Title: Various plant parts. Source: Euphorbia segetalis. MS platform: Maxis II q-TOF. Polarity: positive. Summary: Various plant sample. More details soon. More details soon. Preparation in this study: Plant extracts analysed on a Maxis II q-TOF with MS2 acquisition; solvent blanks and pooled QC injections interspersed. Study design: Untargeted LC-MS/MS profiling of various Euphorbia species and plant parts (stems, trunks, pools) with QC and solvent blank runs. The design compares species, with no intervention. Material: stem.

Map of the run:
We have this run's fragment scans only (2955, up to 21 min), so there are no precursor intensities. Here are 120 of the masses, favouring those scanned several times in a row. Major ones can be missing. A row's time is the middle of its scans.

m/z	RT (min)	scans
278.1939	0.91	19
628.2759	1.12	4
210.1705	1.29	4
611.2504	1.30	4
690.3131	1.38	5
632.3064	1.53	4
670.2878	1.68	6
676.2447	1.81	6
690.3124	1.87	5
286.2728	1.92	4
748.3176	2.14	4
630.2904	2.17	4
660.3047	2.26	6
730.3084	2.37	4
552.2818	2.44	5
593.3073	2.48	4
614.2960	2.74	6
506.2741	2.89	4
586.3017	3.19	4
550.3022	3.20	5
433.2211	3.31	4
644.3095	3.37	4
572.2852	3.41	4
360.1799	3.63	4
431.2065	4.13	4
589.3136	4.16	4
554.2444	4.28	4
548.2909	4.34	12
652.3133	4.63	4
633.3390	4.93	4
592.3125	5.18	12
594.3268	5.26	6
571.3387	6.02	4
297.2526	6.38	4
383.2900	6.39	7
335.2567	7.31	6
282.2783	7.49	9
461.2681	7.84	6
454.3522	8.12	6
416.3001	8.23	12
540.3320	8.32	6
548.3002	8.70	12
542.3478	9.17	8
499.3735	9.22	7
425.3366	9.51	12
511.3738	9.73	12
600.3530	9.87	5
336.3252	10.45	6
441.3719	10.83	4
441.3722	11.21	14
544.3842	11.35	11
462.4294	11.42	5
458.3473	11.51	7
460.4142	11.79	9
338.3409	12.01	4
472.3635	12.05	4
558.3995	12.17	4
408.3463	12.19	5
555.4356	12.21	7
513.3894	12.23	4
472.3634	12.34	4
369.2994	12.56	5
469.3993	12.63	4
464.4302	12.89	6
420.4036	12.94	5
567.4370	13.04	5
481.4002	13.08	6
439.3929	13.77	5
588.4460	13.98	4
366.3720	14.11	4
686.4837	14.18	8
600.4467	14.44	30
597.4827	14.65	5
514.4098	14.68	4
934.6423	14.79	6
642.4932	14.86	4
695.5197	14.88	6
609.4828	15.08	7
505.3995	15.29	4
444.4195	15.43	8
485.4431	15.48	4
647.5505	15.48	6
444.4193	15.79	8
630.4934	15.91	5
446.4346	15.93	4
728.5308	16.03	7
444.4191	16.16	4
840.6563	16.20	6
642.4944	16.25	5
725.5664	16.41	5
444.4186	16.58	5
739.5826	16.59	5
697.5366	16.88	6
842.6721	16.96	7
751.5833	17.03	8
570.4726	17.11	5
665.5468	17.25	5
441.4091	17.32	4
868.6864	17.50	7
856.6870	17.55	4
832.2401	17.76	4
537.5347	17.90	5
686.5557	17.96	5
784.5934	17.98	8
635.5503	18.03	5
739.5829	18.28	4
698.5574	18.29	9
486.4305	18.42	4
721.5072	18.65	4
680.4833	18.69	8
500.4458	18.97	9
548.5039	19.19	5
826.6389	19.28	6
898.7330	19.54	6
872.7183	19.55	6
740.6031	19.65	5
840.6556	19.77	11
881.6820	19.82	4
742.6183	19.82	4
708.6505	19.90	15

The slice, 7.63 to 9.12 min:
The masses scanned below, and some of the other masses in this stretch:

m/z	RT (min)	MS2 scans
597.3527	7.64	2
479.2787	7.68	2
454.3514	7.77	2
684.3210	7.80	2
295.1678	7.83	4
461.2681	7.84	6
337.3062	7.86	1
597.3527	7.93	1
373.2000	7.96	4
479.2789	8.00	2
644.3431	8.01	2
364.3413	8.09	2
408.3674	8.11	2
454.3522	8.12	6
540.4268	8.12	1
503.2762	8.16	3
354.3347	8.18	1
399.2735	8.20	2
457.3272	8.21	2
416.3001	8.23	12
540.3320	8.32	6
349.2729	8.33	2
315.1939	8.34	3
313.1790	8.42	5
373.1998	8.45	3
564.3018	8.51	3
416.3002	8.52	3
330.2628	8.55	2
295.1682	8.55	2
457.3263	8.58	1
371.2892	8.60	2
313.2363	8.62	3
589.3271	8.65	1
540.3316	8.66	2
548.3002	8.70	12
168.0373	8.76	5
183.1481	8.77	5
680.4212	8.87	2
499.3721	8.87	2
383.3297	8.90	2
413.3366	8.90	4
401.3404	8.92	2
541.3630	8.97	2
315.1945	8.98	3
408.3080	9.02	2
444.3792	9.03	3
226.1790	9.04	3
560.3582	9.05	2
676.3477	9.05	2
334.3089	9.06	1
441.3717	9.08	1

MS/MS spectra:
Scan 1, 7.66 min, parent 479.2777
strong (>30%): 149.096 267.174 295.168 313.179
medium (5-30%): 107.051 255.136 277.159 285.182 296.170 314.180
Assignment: C30H39O5+; most likely C30H38O5 as [M+H]+. No structure assigned. Class: Prenol lipids. A better scan would help confirm this.
Assigned peaks:
149.096 C10H13O+
255.136 C17H19O2+
267.174 C19H23O+
277.159 C20H21O+
285.182 C19H25O2+
295.168 C20H23O2+
313.179 C20H25O3+

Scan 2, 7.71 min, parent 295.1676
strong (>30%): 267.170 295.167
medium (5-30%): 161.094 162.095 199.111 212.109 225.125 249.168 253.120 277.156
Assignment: Best ion formula, uncertain: C20H23O2+. A better scan would help confirm this.

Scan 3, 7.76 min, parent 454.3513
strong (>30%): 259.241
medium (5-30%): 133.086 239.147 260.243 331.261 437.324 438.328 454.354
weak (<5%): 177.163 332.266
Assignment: C26H48NO5+; most likely C26H44O5 as [M+NH4]+. No structure assigned. Class: Prenol lipids.
Assigned peaks:
177.163 C13H21+
259.241 C19H31+
437.324 C26H45O5+ (NH3 lost)
454.354 C26H48NO5+ precursor
Candidates for C26H44O5 [M+NH4]+, with the chance of each:
CC(C)C1=CC2CCC3C(C)(C(=O)OCCOCCOCCO)CCCC3(C)C2CC1 (in silico) (0.10)
something else (0.90)

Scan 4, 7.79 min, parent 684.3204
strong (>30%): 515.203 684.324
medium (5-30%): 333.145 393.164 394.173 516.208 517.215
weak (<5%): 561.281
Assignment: Formula candidates: C33H50NO14+, score 0.14. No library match.

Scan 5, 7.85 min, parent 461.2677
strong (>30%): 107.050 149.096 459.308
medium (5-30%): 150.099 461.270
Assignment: Best ion formula, uncertain: C30H37O4+. This ion alone may not settle the call.
Assigned peaks:
107.050 C7H7O+
149.096 C10H13O+
461.270 C30H37O4+ precursor

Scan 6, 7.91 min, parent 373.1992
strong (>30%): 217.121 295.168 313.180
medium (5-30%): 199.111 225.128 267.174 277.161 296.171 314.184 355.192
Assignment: Best ion formula, uncertain: C22H29O5+.
Assigned peaks:
199.111 C14H15O+
217.121 C14H17O2+
225.128 C16H17O+
267.174 C19H23O+
277.161 C20H21O+
295.168 C20H23O2+ (C2H6O3 lost)
313.180 C20H25O3+ (C2H4O2 lost)
355.192 C22H27O4+ (H2O lost)

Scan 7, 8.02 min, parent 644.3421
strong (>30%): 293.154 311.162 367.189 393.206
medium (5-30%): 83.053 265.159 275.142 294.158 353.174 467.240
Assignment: C35H50NO10+; most likely C35H46O10 as [M+NH4]+. No structure assigned. Class: Prenol lipids.
Assigned peaks:
265.159 C19H21O+
275.142 C20H19O+
293.154 C20H21O2+
311.162 C20H23O3+
353.174 C22H25O4+
367.189 C23H27O4+
393.206 C25H29O4+
467.240 C28H35O6+

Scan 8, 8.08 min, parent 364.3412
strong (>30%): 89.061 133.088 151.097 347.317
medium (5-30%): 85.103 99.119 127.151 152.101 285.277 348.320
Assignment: C20H46NO4+; most likely C20H42O4 as [M+NH4]+. No structure assigned. Class: Organooxygen compounds.
Assigned peaks:
151.097 C6H15O4+
285.277 C18H37O2+
347.317 C20H43O4+ (NH3 lost)
Candidates for C20H42O4 [M+NH4]+, with the chance of each:
2-[2-(2-tetradecoxyethoxy)ethoxy]ethanol, CCCCCCCCCCCCCCOCCOCCOCCO (0.47)
something else (0.53)

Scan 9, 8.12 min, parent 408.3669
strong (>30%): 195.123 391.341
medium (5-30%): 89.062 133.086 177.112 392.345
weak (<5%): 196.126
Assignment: Tentatively 2-[2-[2-(2-tetradecoxyethoxy)ethoxy]ethoxy]ethanol, CCCCCCCCCCCCCCOCCOCCOCCOCCO or a related isomer (C22H46O5, [M+NH4]+). Class: Organooxygen compounds.
Assigned peaks:
195.123 C8H19O5+
391.341 C22H47O5+ (NH3 lost)

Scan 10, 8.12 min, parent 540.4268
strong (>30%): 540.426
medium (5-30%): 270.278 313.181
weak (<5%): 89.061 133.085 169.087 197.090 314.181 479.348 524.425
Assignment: Best ion formula, uncertain: C31H58NO6+. This spectrum alone may not be enough to confirm it.

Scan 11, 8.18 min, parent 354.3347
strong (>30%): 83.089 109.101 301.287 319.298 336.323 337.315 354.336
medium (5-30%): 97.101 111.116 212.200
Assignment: Ion formula C22H44NO2+; adduct and structure open.
Assigned peaks:
97.101 C7H13+
109.101 C8H13+
111.116 C8H15+
212.200 C13H26NO+
301.287 C22H37+ (2 H2O + NH3 lost)
319.298 C22H39O+ (H2O + NH3 lost)
336.323 C22H42NO+ (H2O lost)
354.336 C22H44NO2+ precursor

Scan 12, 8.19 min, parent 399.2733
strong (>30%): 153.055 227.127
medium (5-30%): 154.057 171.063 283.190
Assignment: Best ion formula, uncertain: C22H39O6+. This ion alone may not settle the call.
Assigned peaks:
153.055 C8H9O3+
171.063 C8H11O4+
227.127 C12H19O4+
283.190 C16H27O4+

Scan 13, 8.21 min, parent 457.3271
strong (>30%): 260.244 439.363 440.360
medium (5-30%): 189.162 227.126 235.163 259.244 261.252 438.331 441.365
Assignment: Formula: undetermined. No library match.

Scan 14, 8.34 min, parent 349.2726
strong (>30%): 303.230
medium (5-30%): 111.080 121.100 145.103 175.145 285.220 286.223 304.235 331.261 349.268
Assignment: C22H37O3+; most likely C22H36O3 as [M+H]+. No structure assigned.
Assigned peaks:
111.080 C7H11O+
121.100 C9H13+
285.220 C20H29O+
303.230 C20H31O2+ (C2H6O lost)
331.261 C22H35O2+ (H2O lost)

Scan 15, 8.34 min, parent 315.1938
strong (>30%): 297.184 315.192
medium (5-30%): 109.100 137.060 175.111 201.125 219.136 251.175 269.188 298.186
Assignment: Ion formula C20H27O3+; adduct and structure open.
Assigned peaks:
109.100 C8H13+
137.060 C8H9O2+
175.111 C12H15O+
201.125 C14H17O+
219.136 C14H19O2+ (C6H8O lost)
269.188 C19H25O+ (CH2O2 lost)
297.184 C20H25O2+ (H2O lost)
315.192 C20H27O3+ precursor
Candidates for C20H26O3 [M+H]+, with the chance of each:
4-Oxoretinoic acid, CC(C=CC1=C(C)C(=O)CCC1(C)C)=CC=CC(C)=CC(=O)O (0.44)
something else (0.56)

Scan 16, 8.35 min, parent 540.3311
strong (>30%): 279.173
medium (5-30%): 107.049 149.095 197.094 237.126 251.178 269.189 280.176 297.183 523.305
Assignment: C32H46NO6+; most likely C32H42O6 as [M+NH4]+. No structure assigned. Class: Prenol lipids. A better scan would help confirm this.
Assigned peaks:
107.049 C7H7O+
149.095 C10H13O+
197.094 C14H13O+
237.126 C17H17O+
251.178 C19H23+
269.189 C19H25O+
279.173 C20H23O+
297.183 C20H25O2+
523.305 C32H43O6+ (NH3 lost)

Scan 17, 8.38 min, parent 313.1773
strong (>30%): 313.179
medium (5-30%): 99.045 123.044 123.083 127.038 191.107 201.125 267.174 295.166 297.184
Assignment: Best ion formula, uncertain: C20H25O3+. A better scan would help confirm this.
Assigned peaks:
99.045 C5H7O2+
123.044 C7H7O2+
127.038 C6H7O3+
191.107 C12H15O2+
201.125 C14H17O+
267.174 C19H23O+ (CH2O2 lost)
295.166 C20H23O2+ (H2O lost)
313.179 C20H25O3+ precursor

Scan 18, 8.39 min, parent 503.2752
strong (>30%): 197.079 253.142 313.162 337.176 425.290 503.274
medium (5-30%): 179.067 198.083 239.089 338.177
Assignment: Best ion formula, uncertain: C30H40NaO5+. A better scan would help confirm this.
Assigned peaks:
179.067 C8H12NaO3+
503.274 C30H40NaO5+ precursor

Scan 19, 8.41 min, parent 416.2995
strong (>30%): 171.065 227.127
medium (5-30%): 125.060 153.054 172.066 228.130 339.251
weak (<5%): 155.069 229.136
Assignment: Best ion formula, uncertain: C22H42NO6+. Class: Carboxylic acids and derivatives. A better scan would help confirm this.
Assigned peaks:
125.060 C7H9O2+
153.054 C8H9O3+
155.069 C8H11O3+
171.065 C8H11O4+
227.127 C12H19O4+
339.251 C20H35O4+ (C2H7NO2 lost)

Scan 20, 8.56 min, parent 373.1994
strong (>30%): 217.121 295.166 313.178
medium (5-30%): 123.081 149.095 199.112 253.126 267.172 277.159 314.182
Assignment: Best ion formula, uncertain: C22H29O5+.
Assigned peaks:
123.081 C8H11O+
149.095 C10H13O+
199.112 C14H15O+
217.121 C14H17O2+
267.172 C19H23O+
277.159 C20H21O+
295.166 C20H23O2+ (C2H6O3 lost)
313.178 C20H25O3+ (C2H4O2 lost)

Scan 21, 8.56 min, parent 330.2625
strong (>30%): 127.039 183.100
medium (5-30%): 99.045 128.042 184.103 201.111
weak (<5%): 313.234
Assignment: C18H36NO4+; most likely C18H32O4 as [M+NH4]+. No structure assigned.
Assigned peaks:
99.045 C5H7O2+
127.039 C6H7O3+
201.111 C10H17O4+
313.234 C18H33O4+ (NH3 lost)

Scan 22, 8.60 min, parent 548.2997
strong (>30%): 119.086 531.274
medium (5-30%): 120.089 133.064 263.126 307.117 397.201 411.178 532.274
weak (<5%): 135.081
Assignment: C33H42NO6+; most likely C33H38O6 as [M+NH4]+. No structure assigned.
Assigned peaks:
119.086 C9H11+
133.064 C9H9O+
135.081 C9H11O+
263.126 C15H19O4+
307.117 C16H19O6+
397.201 C24H29O5+
411.178 C24H27O6+
531.274 C33H39O6+ (NH3 lost)
532.274 C32H38NO6+ (CH4 lost)

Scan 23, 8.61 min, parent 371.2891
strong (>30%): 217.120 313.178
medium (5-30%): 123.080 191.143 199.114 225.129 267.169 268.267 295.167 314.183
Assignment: Ion formula C20H39N2O4+; adduct and structure open. A better scan would help confirm this. Much of the strong signal is not assigned to this ion.

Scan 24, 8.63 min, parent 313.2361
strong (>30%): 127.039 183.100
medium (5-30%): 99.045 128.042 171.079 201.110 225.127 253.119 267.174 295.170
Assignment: Appears at about the same time as scan 21, and the two masses fit one molecule, C18H32O4, as [M+NH4]+ there and [M+H]+ here. The ion is then C18H33O4+.
Assigned peaks:
99.045 C5H7O2+
127.039 C6H7O3+
183.100 C10H15O3+
201.110 C10H17O4+

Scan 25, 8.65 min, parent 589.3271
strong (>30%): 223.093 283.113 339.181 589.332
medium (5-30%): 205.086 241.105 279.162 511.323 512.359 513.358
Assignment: Best ion formula, uncertain: C35H45N2O6+. This ion alone may not settle the call.
Assigned peaks:
205.086 C12H13O3+
223.093 C7H15N2O6+
241.105 C12H17O5+
283.113 C21H15O+
589.332 C35H45N2O6+ precursor

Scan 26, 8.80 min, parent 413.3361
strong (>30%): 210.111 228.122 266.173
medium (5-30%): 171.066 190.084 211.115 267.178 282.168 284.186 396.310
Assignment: C23H45N2O4+; most likely C23H41NO4 as [M+NH4]+. No structure assigned.
Assigned peaks:
171.066 C8H11O4+
190.084 C11H12NO2+
210.111 C11H16NO3+
228.122 C11H18NO4+
284.186 C15H26NO4+
396.310 C23H42NO4+ (NH3 lost)

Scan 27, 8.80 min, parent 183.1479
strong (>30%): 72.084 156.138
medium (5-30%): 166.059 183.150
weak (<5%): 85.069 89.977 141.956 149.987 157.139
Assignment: C10H19N2O+; most likely C10H18N2O as [M+H]+. No structure assigned. A better scan would help confirm this.
Assigned peaks:
156.138 C9H18NO+ (HCN lost)
183.150 C10H19N2O+ precursor

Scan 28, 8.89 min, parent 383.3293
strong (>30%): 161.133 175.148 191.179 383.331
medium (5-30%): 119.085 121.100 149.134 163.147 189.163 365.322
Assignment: Ion formula C27H43O+; adduct and structure open. A better scan would help confirm this.
Assigned peaks:
119.085 C9H11+
121.100 C9H13+
149.134 C11H17+
161.133 C12H17+
163.147 C12H19+
175.148 C13H19+
189.163 C14H21+
191.179 C14H23+
365.322 C27H41+ (H2O lost)
383.331 C27H43O+ precursor

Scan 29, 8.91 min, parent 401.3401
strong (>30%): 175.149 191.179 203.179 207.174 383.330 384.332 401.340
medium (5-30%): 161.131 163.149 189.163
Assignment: C27H45O2+; most likely C27H44O2 as [M+H]+. No structure assigned.
Assigned peaks:
161.131 C12H17+
163.149 C12H19+
175.149 C13H19+
189.163 C14H21+
191.179 C14H23+
203.179 C15H23+
207.174 C14H23O+
383.330 C27H43O+ (H2O lost)
401.340 C27H45O2+ precursor
Candidates for C27H44O2 [M+H]+, with the chance of each:
CC1(C)C(O)CCC2(C)C1CCC1(C)C2CCC2C1(C)CCC1(C)CCC3OC321 (0.10)
CC12CCC(=O)C1C1CCC3C4(C)CCC(O)C(C)(C)C4CCC3(C)C1(C)CC2 (0.09)
something else (0.81)

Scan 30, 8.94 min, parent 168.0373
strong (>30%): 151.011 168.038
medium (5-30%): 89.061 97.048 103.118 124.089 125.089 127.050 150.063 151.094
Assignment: Precursor loses NH3 to 151.011. Formula: undetermined. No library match.

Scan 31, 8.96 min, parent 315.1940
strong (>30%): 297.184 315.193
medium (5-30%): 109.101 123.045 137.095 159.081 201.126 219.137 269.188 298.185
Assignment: Ion formula C20H27O3+; adduct and structure open.
Assigned peaks:
109.101 C8H13+
123.045 C7H7O2+
137.095 C9H13O+
159.081 C11H11O+
201.126 C14H17O+
219.137 C14H19O2+ (C6H8O lost)
269.188 C19H25O+ (CH2O2 lost)
297.184 C20H25O2+ (H2O lost)
315.193 C20H27O3+ precursor

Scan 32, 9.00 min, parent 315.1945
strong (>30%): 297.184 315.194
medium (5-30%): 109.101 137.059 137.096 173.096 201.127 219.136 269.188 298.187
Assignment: Ion formula C20H27O3+; adduct and structure open.
Assigned peaks:
109.101 C8H13+
137.059 C8H9O2+
137.096 C9H13O+
173.096 C12H13O+
201.127 C14H17O+
219.136 C14H19O2+ (C6H8O lost)
269.188 C19H25O+ (CH2O2 lost)
297.184 C20H25O2+ (H2O lost)
315.194 C20H27O3+ precursor

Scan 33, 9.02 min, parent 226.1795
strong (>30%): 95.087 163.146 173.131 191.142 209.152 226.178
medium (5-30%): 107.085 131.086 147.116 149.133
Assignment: Ion formula C13H24NO2+; adduct and structure open.
Assigned peaks:
95.087 C7H11+
107.085 C8H11+
131.086 C10H11+
147.116 C11H15+
149.133 C11H17+ (C2H7NO2 lost)
163.146 C12H19+ (CH5NO2 lost)
173.131 C13H17+ (2 H2O + NH3 lost)
191.142 C13H19O+ (H2O + NH3 lost)
209.152 C13H21O2+ (NH3 lost)
226.178 C13H24NO2+ precursor

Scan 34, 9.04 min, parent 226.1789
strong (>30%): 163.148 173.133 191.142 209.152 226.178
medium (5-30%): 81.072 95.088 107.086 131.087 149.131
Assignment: Ion formula C13H24NO2+; adduct and structure open.
Assigned peaks:
107.086 C8H11+
149.131 C11H17+ (C2H7NO2 lost)
163.148 C12H19+ (CH5NO2 lost)
173.133 C13H17+ (2 H2O + NH3 lost)
191.142 C13H19O+ (H2O + NH3 lost)
209.152 C13H21O2+ (NH3 lost)
226.178 C13H24NO2+ precursor

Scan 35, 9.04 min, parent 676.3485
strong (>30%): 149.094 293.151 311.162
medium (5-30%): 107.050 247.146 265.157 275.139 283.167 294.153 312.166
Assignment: C39H50NO9+; most likely C39H46O9 as [M+NH4]+. No structure assigned. Class: Prenol lipids.
Assigned peaks:
107.050 C7H7O+
149.094 C10H13O+
247.146 C19H19+
265.157 C19H21O+
283.167 C19H23O2+
293.151 C20H21O2+
311.162 C20H23O3+

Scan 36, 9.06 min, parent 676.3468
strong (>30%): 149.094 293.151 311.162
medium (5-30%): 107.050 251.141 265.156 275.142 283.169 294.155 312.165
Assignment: C39H50NO9+; most likely C39H46O9 as [M+NH4]+. No structure assigned. A better scan would help confirm this.
Assigned peaks:
107.050 C7H7O+
149.094 C10H13O+
251.141 C18H19O+
265.156 C19H21O+
275.142 C20H19O+
283.169 C19H23O2+
293.151 C20H21O2+
311.162 C20H23O3+

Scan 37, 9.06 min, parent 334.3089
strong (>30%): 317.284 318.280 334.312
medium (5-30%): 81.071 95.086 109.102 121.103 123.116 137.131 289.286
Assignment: Ion formula C22H40NO+; adduct and structure open.
Assigned peaks:
81.071 C6H9+
95.086 C7H11+
109.102 C8H13+
121.103 C9H13+
123.116 C9H15+
137.131 C10H17+
289.286 C21H37+ (CH3NO lost)
317.284 C22H37O+ (NH3 lost)
318.280 C21H36NO+ (CH4 lost)
334.312 C22H40NO+ precursor

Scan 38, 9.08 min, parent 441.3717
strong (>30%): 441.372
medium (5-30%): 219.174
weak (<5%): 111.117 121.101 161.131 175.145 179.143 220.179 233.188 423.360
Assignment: C30H49O2+; most likely C30H48O2 as [M+H]+. No structure assigned.
Assigned peaks:
111.117 C8H15+
121.101 C9H13+
161.131 C12H17+
179.143 C12H19O+
219.174 C15H23O+
233.188 C16H25O+
423.360 C30H47O+ (H2O lost)
441.372 C30H49O2+ precursor

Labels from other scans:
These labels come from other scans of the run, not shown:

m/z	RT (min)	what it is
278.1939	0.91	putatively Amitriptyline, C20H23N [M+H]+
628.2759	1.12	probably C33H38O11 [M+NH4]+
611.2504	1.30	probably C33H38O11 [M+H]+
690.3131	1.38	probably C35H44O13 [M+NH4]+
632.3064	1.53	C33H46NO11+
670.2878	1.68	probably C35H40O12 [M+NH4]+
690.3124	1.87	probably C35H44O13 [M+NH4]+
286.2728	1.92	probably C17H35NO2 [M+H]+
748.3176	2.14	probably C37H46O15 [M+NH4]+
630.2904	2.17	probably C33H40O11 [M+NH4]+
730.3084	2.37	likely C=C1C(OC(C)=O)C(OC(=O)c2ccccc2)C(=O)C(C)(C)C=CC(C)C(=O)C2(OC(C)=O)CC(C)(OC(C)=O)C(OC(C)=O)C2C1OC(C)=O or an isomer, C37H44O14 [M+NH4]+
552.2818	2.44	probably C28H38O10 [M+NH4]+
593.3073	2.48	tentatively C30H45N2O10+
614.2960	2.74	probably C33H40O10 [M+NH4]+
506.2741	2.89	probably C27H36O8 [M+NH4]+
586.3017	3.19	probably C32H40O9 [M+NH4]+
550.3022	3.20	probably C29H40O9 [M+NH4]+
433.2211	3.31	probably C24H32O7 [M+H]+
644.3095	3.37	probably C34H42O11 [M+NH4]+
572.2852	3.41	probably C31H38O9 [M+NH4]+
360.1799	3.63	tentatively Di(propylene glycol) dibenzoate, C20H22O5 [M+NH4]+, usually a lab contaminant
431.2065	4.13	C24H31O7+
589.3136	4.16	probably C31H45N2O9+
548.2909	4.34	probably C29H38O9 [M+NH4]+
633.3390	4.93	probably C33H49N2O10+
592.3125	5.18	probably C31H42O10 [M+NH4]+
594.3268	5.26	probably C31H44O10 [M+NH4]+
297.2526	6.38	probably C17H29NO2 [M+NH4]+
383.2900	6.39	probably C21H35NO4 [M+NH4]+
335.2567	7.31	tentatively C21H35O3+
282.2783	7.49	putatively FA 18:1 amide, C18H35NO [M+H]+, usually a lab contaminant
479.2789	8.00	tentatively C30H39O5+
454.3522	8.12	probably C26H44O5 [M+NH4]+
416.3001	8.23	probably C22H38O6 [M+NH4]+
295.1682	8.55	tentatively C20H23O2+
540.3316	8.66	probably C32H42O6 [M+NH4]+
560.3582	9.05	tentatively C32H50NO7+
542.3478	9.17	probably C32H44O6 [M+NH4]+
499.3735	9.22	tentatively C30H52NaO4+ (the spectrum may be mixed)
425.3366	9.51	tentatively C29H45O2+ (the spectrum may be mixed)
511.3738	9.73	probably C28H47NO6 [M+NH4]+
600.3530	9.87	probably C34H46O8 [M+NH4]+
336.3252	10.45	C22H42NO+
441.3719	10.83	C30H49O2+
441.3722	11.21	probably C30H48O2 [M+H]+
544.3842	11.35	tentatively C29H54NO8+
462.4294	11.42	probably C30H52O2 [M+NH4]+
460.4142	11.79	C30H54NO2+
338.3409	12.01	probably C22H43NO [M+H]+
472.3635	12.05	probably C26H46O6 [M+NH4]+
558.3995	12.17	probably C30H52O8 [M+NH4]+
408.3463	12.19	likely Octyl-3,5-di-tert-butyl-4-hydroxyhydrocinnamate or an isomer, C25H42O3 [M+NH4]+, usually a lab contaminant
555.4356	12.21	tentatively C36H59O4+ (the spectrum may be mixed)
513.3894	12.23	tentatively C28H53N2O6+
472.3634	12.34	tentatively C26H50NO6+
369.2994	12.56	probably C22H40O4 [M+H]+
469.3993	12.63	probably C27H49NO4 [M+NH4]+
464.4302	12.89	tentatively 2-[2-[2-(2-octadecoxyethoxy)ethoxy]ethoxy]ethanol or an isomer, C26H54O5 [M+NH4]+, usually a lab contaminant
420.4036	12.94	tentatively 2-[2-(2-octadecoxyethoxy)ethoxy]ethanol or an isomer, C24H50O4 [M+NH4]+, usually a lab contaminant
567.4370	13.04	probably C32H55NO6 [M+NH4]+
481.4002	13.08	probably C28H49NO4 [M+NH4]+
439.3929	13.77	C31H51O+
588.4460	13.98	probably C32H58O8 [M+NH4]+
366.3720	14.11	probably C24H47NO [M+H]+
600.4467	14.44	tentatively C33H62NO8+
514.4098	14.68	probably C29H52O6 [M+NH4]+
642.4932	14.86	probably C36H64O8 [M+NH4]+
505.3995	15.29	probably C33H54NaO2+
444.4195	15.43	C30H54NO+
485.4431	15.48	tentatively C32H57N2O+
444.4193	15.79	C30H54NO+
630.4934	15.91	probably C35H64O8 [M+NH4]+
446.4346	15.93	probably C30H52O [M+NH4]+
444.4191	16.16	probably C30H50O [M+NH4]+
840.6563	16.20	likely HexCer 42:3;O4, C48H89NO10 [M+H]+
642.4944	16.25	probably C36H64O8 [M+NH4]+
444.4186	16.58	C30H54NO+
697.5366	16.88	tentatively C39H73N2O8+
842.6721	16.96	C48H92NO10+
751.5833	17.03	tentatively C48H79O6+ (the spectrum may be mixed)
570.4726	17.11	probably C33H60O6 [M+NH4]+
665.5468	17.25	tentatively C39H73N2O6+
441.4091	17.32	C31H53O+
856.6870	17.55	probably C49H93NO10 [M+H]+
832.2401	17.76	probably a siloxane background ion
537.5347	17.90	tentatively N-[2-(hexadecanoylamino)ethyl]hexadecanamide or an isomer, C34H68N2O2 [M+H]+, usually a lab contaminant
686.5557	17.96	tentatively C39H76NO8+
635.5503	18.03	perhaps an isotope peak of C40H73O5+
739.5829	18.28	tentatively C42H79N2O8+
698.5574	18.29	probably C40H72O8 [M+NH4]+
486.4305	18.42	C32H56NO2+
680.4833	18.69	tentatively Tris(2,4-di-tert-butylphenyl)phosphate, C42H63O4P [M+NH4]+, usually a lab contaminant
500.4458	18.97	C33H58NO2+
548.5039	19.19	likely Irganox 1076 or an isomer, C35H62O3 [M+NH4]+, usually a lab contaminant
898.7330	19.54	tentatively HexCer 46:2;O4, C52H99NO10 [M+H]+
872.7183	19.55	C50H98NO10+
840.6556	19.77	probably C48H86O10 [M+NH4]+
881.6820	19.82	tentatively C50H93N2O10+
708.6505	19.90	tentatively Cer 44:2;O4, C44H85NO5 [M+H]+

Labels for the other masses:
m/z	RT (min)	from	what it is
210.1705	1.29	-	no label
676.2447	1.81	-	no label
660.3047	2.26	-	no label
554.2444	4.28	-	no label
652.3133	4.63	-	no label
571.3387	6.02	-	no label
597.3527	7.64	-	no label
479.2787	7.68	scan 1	probably C30H38O5 [M+H]+
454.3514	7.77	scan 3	probably C26H44O5 [M+NH4]+
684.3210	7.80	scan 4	no label
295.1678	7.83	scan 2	tentatively C20H23O2+
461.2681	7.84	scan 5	tentatively C30H37O4+
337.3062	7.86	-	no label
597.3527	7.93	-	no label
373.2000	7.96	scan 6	tentatively C22H29O5+
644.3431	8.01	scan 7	probably C35H46O10 [M+NH4]+
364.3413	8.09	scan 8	probably C20H42O4 [M+NH4]+
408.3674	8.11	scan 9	tentatively 2-[2-[2-(2-tetradecoxyethoxy)ethoxy]ethoxy]ethanol or an isomer, C22H46O5 [M+NH4]+, usually a lab contaminant
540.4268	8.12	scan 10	tentatively C31H58NO6+
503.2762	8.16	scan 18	tentatively C30H40NaO5+
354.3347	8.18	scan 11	C22H44NO2+
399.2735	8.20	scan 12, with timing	probably [M+H]+ of the molecule that gives 416.3001 (C22H38O6)
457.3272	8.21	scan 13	no label
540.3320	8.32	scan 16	probably C32H42O6 [M+NH4]+
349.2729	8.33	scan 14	probably C22H36O3 [M+H]+
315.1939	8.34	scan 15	C20H27O3+
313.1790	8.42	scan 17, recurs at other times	tentatively C20H25O3+ (perhaps background, or a peak's tail)
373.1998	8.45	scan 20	tentatively C22H29O5+
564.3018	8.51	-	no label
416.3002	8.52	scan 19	tentatively C22H42NO6+
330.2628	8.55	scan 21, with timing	probably [M+NH4]+ of the molecule that gives 313.2363 (C18H32O4)
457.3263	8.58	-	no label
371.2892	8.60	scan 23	probably C20H39N2O4+ (the spectrum may be mixed)
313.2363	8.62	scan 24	probably C18H32O4 [M+H]+
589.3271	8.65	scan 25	tentatively C35H45N2O6+
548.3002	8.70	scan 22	probably C33H38O6 [M+NH4]+
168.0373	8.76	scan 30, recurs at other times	no label (perhaps background, or a peak's tail)
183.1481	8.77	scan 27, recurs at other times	probably C10H18N2O [M+H]+ (perhaps background, or a peak's tail)
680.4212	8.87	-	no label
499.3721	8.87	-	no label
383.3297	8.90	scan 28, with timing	probably [M+H-H2O]+ of the molecule that gives 401.3404 (C27H44O2)
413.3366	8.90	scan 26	probably C23H41NO4 [M+NH4]+
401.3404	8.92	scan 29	probably C27H44O2 [M+H]+
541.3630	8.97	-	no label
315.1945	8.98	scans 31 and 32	C20H27O3+
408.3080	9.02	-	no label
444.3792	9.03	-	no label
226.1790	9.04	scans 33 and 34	C13H24NO2+
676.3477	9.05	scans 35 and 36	probably C39H46O9 [M+NH4]+
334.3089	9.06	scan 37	C22H40NO+
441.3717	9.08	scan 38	probably C30H48O2 [M+H]+
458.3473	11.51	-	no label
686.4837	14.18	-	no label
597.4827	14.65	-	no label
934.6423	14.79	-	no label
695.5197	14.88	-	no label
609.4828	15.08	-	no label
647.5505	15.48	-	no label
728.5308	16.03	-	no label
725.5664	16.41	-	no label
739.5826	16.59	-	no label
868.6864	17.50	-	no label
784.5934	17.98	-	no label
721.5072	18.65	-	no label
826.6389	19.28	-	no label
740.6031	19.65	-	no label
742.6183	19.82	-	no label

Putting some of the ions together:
- At 8.23 min, 2 masses probably come from one molecule, C22H38O6: 416.3001 [M+NH4]+ and 399.2735 [M+H]+.
- At 8.62 min, 2 masses probably come from one molecule, C18H32O4: 313.2363 [M+H]+ and 330.2628 [M+NH4]+.
- At 8.92 min, 2 masses probably come from one molecule, C27H44O2: 401.3404 [M+H]+ and 383.3297 [M+H-H2O]+.